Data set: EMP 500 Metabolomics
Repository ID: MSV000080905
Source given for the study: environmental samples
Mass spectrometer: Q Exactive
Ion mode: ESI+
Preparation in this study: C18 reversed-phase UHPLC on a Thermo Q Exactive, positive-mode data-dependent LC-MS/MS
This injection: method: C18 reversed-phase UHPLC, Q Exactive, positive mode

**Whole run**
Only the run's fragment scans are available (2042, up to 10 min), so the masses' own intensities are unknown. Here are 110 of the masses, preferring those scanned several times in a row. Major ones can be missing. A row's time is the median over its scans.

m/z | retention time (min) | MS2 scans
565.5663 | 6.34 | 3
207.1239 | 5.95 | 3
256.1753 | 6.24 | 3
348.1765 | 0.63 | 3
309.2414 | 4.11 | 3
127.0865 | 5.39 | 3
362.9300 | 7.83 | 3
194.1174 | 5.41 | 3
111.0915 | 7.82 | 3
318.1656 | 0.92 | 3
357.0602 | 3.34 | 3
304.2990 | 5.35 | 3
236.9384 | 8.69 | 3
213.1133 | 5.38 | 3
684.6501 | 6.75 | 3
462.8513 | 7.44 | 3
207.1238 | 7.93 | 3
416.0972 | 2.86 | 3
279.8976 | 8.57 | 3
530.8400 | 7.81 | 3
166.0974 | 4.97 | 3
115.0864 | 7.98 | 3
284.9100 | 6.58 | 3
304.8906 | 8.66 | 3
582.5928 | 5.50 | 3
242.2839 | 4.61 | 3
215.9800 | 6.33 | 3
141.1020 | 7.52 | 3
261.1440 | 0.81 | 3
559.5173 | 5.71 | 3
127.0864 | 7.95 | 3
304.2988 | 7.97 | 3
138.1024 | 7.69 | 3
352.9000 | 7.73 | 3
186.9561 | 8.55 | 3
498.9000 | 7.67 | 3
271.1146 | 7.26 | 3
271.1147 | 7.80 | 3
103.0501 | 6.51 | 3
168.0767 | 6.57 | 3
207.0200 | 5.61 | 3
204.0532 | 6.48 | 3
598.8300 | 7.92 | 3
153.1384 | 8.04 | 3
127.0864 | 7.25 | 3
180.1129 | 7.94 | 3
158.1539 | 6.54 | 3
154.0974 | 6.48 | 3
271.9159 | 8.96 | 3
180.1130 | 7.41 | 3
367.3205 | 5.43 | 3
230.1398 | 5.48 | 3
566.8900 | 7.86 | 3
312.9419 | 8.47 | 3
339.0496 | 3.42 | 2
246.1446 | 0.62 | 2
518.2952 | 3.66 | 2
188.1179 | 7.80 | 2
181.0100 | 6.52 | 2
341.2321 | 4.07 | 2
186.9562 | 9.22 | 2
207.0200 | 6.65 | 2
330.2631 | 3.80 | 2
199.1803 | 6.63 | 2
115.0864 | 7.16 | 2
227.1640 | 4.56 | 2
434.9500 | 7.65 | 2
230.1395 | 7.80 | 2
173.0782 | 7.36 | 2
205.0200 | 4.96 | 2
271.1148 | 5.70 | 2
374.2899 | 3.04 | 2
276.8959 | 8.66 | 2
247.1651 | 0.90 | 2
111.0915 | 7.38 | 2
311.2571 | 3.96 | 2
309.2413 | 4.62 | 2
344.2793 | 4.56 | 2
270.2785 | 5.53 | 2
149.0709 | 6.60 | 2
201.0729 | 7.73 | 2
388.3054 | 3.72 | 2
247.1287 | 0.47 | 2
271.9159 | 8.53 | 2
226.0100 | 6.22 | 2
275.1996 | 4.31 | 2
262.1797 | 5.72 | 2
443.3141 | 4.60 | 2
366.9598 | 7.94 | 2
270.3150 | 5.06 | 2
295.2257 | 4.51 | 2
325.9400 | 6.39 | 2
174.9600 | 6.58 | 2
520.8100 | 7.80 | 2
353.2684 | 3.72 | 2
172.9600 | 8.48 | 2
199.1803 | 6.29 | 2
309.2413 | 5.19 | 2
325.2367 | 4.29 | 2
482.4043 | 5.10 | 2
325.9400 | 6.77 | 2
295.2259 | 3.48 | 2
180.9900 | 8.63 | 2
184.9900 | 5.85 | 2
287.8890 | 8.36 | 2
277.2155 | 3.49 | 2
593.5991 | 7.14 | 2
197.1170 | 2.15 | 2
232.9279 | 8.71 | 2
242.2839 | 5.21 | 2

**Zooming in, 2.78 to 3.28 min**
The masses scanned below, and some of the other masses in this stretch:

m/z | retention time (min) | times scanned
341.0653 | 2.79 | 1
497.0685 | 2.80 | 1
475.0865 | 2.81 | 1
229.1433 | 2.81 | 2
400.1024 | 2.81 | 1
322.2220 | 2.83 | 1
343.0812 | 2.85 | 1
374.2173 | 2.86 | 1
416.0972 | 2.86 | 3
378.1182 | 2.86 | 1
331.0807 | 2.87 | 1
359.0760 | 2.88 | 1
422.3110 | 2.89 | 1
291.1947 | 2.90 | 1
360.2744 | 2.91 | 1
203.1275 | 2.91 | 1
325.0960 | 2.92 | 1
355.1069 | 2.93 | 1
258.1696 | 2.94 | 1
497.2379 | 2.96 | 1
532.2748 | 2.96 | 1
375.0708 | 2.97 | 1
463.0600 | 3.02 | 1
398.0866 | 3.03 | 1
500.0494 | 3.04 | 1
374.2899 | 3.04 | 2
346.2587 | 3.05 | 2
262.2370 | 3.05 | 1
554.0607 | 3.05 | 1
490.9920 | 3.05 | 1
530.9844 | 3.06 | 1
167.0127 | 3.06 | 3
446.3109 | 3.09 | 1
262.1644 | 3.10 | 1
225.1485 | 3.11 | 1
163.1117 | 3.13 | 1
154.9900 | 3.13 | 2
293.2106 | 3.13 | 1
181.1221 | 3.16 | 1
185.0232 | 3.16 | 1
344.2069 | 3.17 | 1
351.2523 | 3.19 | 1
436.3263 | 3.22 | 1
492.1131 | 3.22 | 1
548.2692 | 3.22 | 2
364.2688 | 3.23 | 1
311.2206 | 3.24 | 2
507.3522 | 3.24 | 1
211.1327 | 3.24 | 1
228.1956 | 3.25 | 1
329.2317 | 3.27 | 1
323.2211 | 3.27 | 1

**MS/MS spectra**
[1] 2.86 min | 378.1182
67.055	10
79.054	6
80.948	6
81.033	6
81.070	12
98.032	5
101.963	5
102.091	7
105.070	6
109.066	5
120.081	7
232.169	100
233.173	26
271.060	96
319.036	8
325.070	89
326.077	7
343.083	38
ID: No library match. Formula: undetermined. Neutral losses: H2O + NH3 to 343.083. Fragments with one fitting formula: 120.081 C8H10N+, 105.070 C8H9+, 81.070 C6H9+, 79.054 C6H7+, 67.055 C5H7+.

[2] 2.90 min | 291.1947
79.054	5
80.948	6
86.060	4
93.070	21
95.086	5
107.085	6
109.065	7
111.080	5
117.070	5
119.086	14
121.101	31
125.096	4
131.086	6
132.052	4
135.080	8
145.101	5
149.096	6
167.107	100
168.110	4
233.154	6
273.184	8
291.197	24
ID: Ion formula C18H27O3+; adduct and structure open.
Annotated peaks:
  m/z 291.197 precursor
  m/z 273.184 C18H25O2+ (loss of H2O)
  m/z 233.154 C15H21O2+ (loss of C3H6O)
  m/z 167.107 C10H15O2+
  m/z 149.096 C10H13O+
  m/z 145.101 C11H13+
  m/z 135.080 C9H11O+
  m/z 131.086 C10H11+
  m/z 125.096 C8H13O+
  m/z 121.101 C9H13+
  m/z 119.086 C9H11+
  m/z 117.070 C9H9+
  m/z 111.080 C7H11O+
  m/z 109.065 C7H9O+
  m/z 107.085 C8H11+
  m/z 95.086 C7H11+
  m/z 93.070 C7H9+
  m/z 79.054 C6H7+

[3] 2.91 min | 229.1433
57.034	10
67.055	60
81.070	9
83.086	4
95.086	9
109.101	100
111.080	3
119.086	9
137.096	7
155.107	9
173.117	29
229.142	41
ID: Likely formula C12H20O4 ([M+H]+, ion C12H21O4+).
Annotated peaks:
  m/z 229.142 precursor
  m/z 173.117 C9H17O3+ (loss of C3H4O)
  m/z 155.107 C9H15O2+ (loss of C3H6O2)
  m/z 137.096 C9H13O+ (loss of C3H8O3)
  m/z 119.086 C9H11+
  m/z 109.101 C8H13+
  m/z 95.086 C7H11+
  m/z 81.070 C6H9+
  m/z 67.055 C5H7+
  m/z 57.034 C3H5O+

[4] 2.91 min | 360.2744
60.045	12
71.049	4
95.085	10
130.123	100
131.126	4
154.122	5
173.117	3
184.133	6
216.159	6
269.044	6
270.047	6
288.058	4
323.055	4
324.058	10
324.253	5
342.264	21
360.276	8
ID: Likely formula C19H37NO5 ([M+H]+, ion C19H38NO5+).
Annotated peaks:
  m/z 360.276 precursor
  m/z 342.264 C19H36NO4+ (loss of H2O)
  m/z 324.253 C19H34NO3+ (loss of 2 H2O)
  m/z 216.159 C11H22NO3+
  m/z 184.133 C10H18NO2+
  m/z 154.122 C9H16NO+
  m/z 130.123 C7H16NO+
  m/z 95.085 C7H11+
  m/z 60.045 C2H6NO+

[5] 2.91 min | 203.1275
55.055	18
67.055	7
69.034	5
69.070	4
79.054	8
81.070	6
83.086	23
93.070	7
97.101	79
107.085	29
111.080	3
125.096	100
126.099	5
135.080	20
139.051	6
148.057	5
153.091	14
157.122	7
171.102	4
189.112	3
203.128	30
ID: Likely formula C10H18O4 ([M+H]+, ion C10H19O4+).
Possible structures for C10H18O4 [M+H]+ (probability):
  COC(=O)CCCCCCCC(=O)O: 0.59
  Sebacic acid, O=C(O)CCCCCCCCC(=O)O: 0.09
  not listed: 0.32
Annotated peaks:
  m/z 203.128 precursor
  m/z 157.122 C9H17O2+ (loss of CH2O2)
  m/z 153.091 C9H13O2+
  m/z 135.080 C9H11O+
  m/z 125.096 C8H13O+ (loss of C2H6O3)
  m/z 107.085 C8H11+
  m/z 97.101 C7H13+
  m/z 93.070 C7H9+
  m/z 83.086 C6H11+
  m/z 81.070 C6H9+
  m/z 79.054 C6H7+
  m/z 69.034 C4H5O+
  m/z 67.055 C5H7+
  m/z 55.055 C4H7+

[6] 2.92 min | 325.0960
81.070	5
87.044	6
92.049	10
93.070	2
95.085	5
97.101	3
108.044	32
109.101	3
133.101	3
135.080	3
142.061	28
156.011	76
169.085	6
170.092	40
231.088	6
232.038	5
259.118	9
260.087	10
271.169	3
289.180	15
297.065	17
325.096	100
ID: Likely formula C13H16N4O4S ([M+H]+, ion C13H17N4O4S+). Class: Benzene and substituted derivatives.
Possible structures for C13H16N4O4S [M+H]+ (probability):
  CCOc1nc(NS(=O)(=O)c2ccc(N)cc2)cc(OC)n1 (in silico): 0.09
  CCOc1cc(NS(=O)(=O)c2ccc(N)cc2)nc(OC)n1 (in silico): 0.05
  CCOc1cc(OC)nc(NS(=O)(=O)c2ccc(N)cc2)n1 (in silico): 0.03
  not listed: 0.83
Annotated peaks:
  m/z 325.096 precursor
  m/z 297.065 C11H13N4O4S+ (loss of C2H4)
  m/z 259.118 C13H15N4O2+ (loss of H2O2S)
  m/z 232.038 C7H10N3O4S+ (loss of C6H7N)
  m/z 231.088 C11H11N4O2+ (loss of C2H6O2S)
  m/z 170.092 C7H12N3O2+
  m/z 156.011 C6H6NO2S+
  m/z 142.061 C5H8N3O2+
  m/z 108.044 C6H6NO+
  m/z 95.085 C7H11+
  m/z 92.049 C6H6N+
  m/z 87.044 C4H7O2+
  m/z 81.070 C6H9+

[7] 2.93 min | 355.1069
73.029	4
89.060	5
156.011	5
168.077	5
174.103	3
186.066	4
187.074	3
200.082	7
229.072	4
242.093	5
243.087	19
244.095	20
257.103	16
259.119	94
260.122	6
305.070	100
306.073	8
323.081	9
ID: Likely formula C14H18N4O5S ([M+H]+, ion C14H19N4O5S+).
Annotated peaks:
  m/z 323.081 C13H15N4O4S+ (loss of CH4O)
  m/z 305.070 C13H13N4O3S+
  m/z 259.119 C13H15N4O2+ (loss of CH4O3S)
  m/z 257.103 C13H13N4O2+
  m/z 244.095 C12H12N4O2+•
  m/z 243.087 C12H11N4O2+
  m/z 242.093 C13H12N3O2+
  m/z 229.072 C11H9N4O2+
  m/z 200.082 C11H10N3O+
  m/z 168.077 C7H10N3O2+
  m/z 156.011 C6H6NO2S+
  m/z 89.060 C4H9O2+
  m/z 73.029 C3H5O2+

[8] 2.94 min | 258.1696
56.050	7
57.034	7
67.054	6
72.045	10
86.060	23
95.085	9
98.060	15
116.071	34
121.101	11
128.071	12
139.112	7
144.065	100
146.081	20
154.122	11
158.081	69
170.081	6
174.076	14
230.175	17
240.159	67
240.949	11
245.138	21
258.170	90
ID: Ion formula C13H24NO4+; adduct and structure open.
Annotated peaks:
  m/z 258.170 precursor
  m/z 240.159 C13H22NO3+ (loss of H2O)
  m/z 230.175 C12H24NO3+ (loss of CO)
  m/z 174.076 C7H12NO4+ (loss of C6H12)
  m/z 170.081 C8H12NO3+ (loss of C5H12O)
  m/z 158.081 C7H12NO3+
  m/z 154.122 C9H16NO+
  m/z 146.081 C6H12NO3+
  m/z 144.065 C6H10NO3+
  m/z 139.112 C9H15O+
  m/z 128.071 C6H10NO2+
  m/z 121.101 C9H13+
  m/z 116.071 C5H10NO2+
  m/z 98.060 C5H8NO+
  m/z 95.085 C7H11+
  m/z 86.060 C4H8NO+
  m/z 72.045 C3H6NO+
  m/z 67.054 C5H7+
  m/z 57.034 C3H5O+
  m/z 56.050 C3H6N+

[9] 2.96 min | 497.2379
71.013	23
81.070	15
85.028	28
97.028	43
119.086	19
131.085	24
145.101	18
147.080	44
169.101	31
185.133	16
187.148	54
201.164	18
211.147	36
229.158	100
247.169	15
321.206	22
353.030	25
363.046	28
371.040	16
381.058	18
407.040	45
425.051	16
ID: Ion formula probably C25H37O10+.
Annotated peaks:
  m/z 321.206 C19H29O4+
  m/z 247.169 C16H23O2+
  m/z 229.158 C16H21O+
  m/z 211.147 C16H19+
  m/z 201.164 C15H21+
  m/z 187.148 C14H19+
  m/z 185.133 C14H17+
  m/z 169.101 C13H13+
  m/z 147.080 C10H11O+
  m/z 145.101 C11H13+
  m/z 131.085 C10H11+
  m/z 119.086 C9H11+
  m/z 97.028 C5H5O2+
  m/z 85.028 C4H5O2+
  m/z 81.070 C6H9+
  m/z 71.013 C3H3O2+

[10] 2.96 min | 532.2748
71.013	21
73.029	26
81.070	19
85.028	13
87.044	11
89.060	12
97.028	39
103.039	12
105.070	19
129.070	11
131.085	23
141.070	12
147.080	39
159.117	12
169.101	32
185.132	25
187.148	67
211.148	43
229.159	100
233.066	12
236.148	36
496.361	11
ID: Ion formula probably C25H42NO11+.
Annotated peaks:
  m/z 236.148 C10H22NO5+
  m/z 233.066 C9H13O7+
  m/z 229.159 C16H21O+
  m/z 211.148 C16H19+
  m/z 187.148 C14H19+
  m/z 185.132 C14H17+
  m/z 169.101 C13H13+
  m/z 159.117 C12H15+
  m/z 147.080 C10H11O+
  m/z 141.070 C11H9+
  m/z 131.085 C10H11+
  m/z 129.070 C10H9+
  m/z 105.070 C8H9+
  m/z 103.039 C4H7O3+
  m/z 97.028 C5H5O2+
  m/z 89.060 C4H9O2+
  m/z 87.044 C4H7O2+
  m/z 85.028 C4H5O2+
  m/z 81.070 C6H9+
  m/z 73.029 C3H5O2+
  m/z 71.013 C3H3O2+

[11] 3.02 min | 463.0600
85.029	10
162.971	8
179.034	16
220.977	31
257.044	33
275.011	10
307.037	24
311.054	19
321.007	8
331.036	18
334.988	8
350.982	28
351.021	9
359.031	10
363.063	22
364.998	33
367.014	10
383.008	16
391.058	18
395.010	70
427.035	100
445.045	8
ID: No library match. Formula: undetermined. Fragments with one fitting formula: 85.029 C4H5O2+.

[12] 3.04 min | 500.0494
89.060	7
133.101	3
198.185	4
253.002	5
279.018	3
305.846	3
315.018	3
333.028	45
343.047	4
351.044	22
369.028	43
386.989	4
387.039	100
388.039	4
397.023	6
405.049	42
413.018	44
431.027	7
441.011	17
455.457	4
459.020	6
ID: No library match. Formula candidates: C13H19NNaO18+ 0.18; C19H18NO13S+ 0.13. Fragments with one fitting formula: 89.060 C4H9O2+.

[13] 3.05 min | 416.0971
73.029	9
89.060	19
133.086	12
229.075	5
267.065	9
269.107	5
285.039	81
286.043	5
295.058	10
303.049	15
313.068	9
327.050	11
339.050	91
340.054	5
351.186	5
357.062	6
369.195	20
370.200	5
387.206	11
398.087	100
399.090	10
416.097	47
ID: Likely formula C20H17NO9 ([M+H]+, ion C20H18NO9+).
Possible structures for C20H17NO9 [M+H]+ (probability):
  CC(=O)NCc1c(O)c(C(=O)O)c(C)c2c1OC(=O)c1c(C)cc(O)c(C=O)c1O2 (in silico): 0.16
  not listed: 0.84
Annotated peaks:
  m/z 416.097 precursor
  m/z 398.087 C20H16NO8+ (loss of H2O)
  m/z 357.062 C18H13O8+ (loss of C2H5NO)
  m/z 339.050 C18H11O7+ (loss of C2H7NO2)
  m/z 327.050 C17H11O7+ (loss of C3H7NO2)
  m/z 303.049 C15H11O7+
  m/z 295.058 C17H11O5+
  m/z 285.039 C15H9O6+
  m/z 267.065 C16H11O4+
  m/z 89.060 C4H9O2+
  m/z 73.029 C3H5O2+

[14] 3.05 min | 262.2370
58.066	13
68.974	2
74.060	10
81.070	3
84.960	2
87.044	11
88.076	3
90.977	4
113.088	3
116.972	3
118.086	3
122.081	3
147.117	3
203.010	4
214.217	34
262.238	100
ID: Ion formula probably C14H32NO3+.
Possible structures for C14H32NO3 [M]+ (probability):
  CCCCCCCCCC[N+](CO)(CO)CCO (in silico): 0.08
  CCCCCCCCCC[N+](O)(CCO)CCO (in silico): 0.05
  not listed: 0.87
Annotated peaks:
  m/z 262.238 precursor
  m/z 214.217 C13H28NO+ (loss of CH4O2)
  m/z 122.081 C4H12NO3+
  m/z 118.086 C5H12NO2+
  m/z 88.076 C4H10NO+
  m/z 87.044 C4H7O2+
  m/z 81.070 C6H9+
  m/z 74.060 C3H8NO+
  m/z 58.066 C3H8N+

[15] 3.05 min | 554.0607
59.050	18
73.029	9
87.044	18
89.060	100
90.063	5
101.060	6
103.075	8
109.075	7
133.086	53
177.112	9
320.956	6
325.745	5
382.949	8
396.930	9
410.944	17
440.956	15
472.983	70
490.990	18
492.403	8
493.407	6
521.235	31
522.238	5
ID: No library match. Formula: undetermined. Fragments with one fitting formula: 109.075 C6H9N2+, 89.060 C4H9O2+, 87.044 C4H7O2+, 73.029 C3H5O2+, 59.050 C3H7O+. Commonly read as 89.060 (polyethylene glycol unit), though other structures fit.

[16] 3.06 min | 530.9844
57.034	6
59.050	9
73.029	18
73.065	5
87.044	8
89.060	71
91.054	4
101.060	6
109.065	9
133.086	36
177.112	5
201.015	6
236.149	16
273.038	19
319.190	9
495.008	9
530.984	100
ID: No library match. Formula: undetermined. Neutral losses: HCl to 495.008. Fragments with one fitting formula: 101.060 C5H9O2+, 91.054 C7H7+, 89.060 C4H9O2+, 87.044 C4H7O2+, 73.029 C3H5O2+, 59.050 C3H7O+, 57.034 C3H5O+. Commonly read as 89.060 (polyethylene glycol unit), though other structures fit.

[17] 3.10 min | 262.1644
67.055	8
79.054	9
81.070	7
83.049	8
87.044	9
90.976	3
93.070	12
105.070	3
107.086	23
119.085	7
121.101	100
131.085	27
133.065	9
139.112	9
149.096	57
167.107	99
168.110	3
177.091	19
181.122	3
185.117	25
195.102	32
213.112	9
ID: Likely formula C12H20O5 ([M+NH4]+, ion C12H24NO5+).
Annotated peaks:
  m/z 213.112 C11H17O4+
  m/z 195.102 C11H15O3+
  m/z 185.117 C10H17O3+ (loss of C2H7NO2)
  m/z 177.091 C11H13O2+
  m/z 167.107 C10H15O2+
  m/z 149.096 C10H13O+
  m/z 139.112 C9H15O+
  m/z 133.065 C9H9O+
  m/z 131.085 C10H11+
  m/z 121.101 C9H13+
  m/z 119.085 C9H11+
  m/z 107.086 C8H11+
  m/z 93.070 C7H9+
  m/z 87.044 C4H7O2+
  m/z 83.049 C5H7O+
  m/z 81.070 C6H9+
  m/z 79.054 C6H7+
  m/z 67.055 C5H7+

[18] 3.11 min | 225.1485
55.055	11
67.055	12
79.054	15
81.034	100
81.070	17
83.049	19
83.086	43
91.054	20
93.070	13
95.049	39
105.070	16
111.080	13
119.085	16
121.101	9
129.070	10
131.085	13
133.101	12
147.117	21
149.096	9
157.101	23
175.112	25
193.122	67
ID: Ion formula C13H21O3+; adduct and structure open.
Annotated peaks:
  m/z 193.122 C12H17O2+ (loss of CH4O)
  m/z 175.112 C12H15O+
  m/z 157.101 C12H13+
  m/z 149.096 C10H13O+ (loss of C3H8O2)
  m/z 147.117 C11H15+ (loss of C2H6O3)
  m/z 133.101 C10H13+ (loss of C3H8O3)
  m/z 131.085 C10H11+
  m/z 129.070 C10H9+
  m/z 121.101 C9H13+
  m/z 119.085 C9H11+
  m/z 111.080 C7H11O+
  m/z 105.070 C8H9+
  m/z 95.049 C6H7O+
  m/z 93.070 C7H9+
  m/z 91.054 C7H7+
  m/z 83.086 C6H11+
  m/z 83.049 C5H7O+
  m/z 81.070 C6H9+
  m/z 81.034 C5H5O+
  m/z 79.054 C6H7+
  m/z 67.055 C5H7+
  m/z 55.055 C4H7+

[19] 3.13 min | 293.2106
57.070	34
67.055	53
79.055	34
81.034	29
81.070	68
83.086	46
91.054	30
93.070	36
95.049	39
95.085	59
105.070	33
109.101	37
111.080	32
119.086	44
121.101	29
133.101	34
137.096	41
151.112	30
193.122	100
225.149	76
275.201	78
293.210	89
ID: Ion formula C18H29O3+; adduct and structure open.
Annotated peaks:
  m/z 293.210 precursor
  m/z 275.201 C18H27O2+ (loss of H2O)
  m/z 225.149 C13H21O3+ (loss of C5H8)
  m/z 193.122 C12H17O2+
  m/z 151.112 C10H15O+
  m/z 137.096 C9H13O+
  m/z 133.101 C10H13+
  m/z 121.101 C9H13+
  m/z 119.086 C9H11+
  m/z 111.080 C7H11O+
  m/z 109.101 C8H13+
  m/z 105.070 C8H9+
  m/z 95.085 C7H11+
  m/z 95.049 C6H7O+
  m/z 93.070 C7H9+
  m/z 91.054 C7H7+
  m/z 83.086 C6H11+
  m/z 81.070 C6H9+
  m/z 81.034 C5H5O+
  m/z 79.055 C6H7+
  m/z 67.055 C5H7+
  m/z 57.070 C4H9+

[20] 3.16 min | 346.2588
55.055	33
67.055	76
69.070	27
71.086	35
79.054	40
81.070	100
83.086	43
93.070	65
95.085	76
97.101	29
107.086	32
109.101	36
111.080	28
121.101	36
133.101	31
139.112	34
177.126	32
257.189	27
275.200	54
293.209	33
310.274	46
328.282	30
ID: Ion formula C18H36NO5+; adduct and structure open.
Annotated peaks:
  m/z 293.209 C18H29O3+ (loss of 2 H2O + NH3)
  m/z 275.200 C18H27O2+
  m/z 257.189 C18H25O+
  m/z 177.126 C12H17O+
  m/z 139.112 C9H15O+
  m/z 133.101 C10H13+
  m/z 121.101 C9H13+
  m/z 111.080 C7H11O+
  m/z 109.101 C8H13+
  m/z 107.086 C8H11+
  m/z 97.101 C7H13+
  m/z 95.085 C7H11+
  m/z 93.070 C7H9+
  m/z 83.086 C6H11+
  m/z 81.070 C6H9+
  m/z 79.054 C6H7+
  m/z 71.086 C5H11+
  m/z 69.070 C5H9+
  m/z 67.055 C5H7+
  m/z 55.055 C4H7+

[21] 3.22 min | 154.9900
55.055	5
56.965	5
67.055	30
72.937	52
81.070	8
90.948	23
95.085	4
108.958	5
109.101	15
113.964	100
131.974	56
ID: Likely inorganic or metal-containing ion.

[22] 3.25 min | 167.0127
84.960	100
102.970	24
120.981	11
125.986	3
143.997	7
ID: Likely inorganic or metal-containing ion.

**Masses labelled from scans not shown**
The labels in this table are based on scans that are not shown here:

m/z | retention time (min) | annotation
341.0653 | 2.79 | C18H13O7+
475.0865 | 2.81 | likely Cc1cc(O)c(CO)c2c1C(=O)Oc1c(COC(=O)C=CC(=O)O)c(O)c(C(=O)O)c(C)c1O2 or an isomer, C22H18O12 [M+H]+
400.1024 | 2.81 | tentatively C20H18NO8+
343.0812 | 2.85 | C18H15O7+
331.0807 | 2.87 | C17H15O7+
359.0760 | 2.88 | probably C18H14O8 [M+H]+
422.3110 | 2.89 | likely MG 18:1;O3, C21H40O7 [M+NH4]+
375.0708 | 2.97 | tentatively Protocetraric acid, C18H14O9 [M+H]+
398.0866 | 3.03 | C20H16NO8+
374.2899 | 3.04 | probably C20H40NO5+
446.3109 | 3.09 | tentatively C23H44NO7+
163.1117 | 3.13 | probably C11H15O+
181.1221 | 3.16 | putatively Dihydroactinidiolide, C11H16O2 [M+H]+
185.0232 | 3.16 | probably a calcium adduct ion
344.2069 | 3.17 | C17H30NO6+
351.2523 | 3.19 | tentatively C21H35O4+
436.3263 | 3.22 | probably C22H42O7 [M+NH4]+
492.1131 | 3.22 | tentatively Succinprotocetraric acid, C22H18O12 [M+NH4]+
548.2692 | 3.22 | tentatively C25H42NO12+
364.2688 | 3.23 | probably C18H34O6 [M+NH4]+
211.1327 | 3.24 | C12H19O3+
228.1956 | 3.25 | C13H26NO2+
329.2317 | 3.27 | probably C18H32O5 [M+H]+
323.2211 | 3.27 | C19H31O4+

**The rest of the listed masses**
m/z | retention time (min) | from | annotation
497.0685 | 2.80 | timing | probably [M+Na]+ of the molecule that gives 475.0865 (C22H18O12)
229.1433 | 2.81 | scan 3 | probably C12H20O4 [M+H]+
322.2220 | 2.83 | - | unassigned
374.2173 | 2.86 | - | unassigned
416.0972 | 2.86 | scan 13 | probably C20H17NO9 [M+H]+
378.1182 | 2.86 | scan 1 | unassigned
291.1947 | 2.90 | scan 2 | C18H27O3+
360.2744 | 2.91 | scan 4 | probably C19H37NO5 [M+H]+
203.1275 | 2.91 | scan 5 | probably C10H18O4 [M+H]+
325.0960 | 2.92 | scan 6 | probably C13H16N4O4S [M+H]+
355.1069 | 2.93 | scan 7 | probably C14H18N4O5S [M+H]+
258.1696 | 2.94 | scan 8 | C13H24NO4+
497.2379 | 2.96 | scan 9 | tentatively C25H37O10+
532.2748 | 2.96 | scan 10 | tentatively C25H42NO11+
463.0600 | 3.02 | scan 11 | unassigned
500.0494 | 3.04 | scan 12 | unassigned
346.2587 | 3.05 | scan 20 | C18H36NO5+
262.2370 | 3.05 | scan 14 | tentatively C14H32NO3+
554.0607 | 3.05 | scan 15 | unassigned
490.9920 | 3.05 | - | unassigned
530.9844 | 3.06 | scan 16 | unassigned
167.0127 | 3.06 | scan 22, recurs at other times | probably an inorganic or metal-containing ion (perhaps background, or a peak's tail)
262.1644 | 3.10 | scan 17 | probably C12H20O5 [M+NH4]+
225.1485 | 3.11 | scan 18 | C13H21O3+
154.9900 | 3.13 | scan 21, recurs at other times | probably an inorganic or metal-containing ion (perhaps background, or a peak's tail)
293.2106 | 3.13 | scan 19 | C18H29O3+
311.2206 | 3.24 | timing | probably [M+H-H2O]+ of the molecule that gives 329.2317 (C18H32O5)
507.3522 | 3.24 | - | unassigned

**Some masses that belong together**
- At 2.81 min, 2 masses probably come from one molecule, likely Cc1cc(O)c(CO)c2c1C(=O)Oc1c(COC(=O)C=CC(=O)O)c(O)c(C(=O)O)c(C)c1O2 or an isomer (C22H18O12): 475.0865 [M+H]+ and 497.0685 [M+Na]+.
- At 3.27 min, 2 masses probably come from one molecule, C18H32O5: 329.2317 [M+H]+ and 311.2206 [M+H-H2O]+.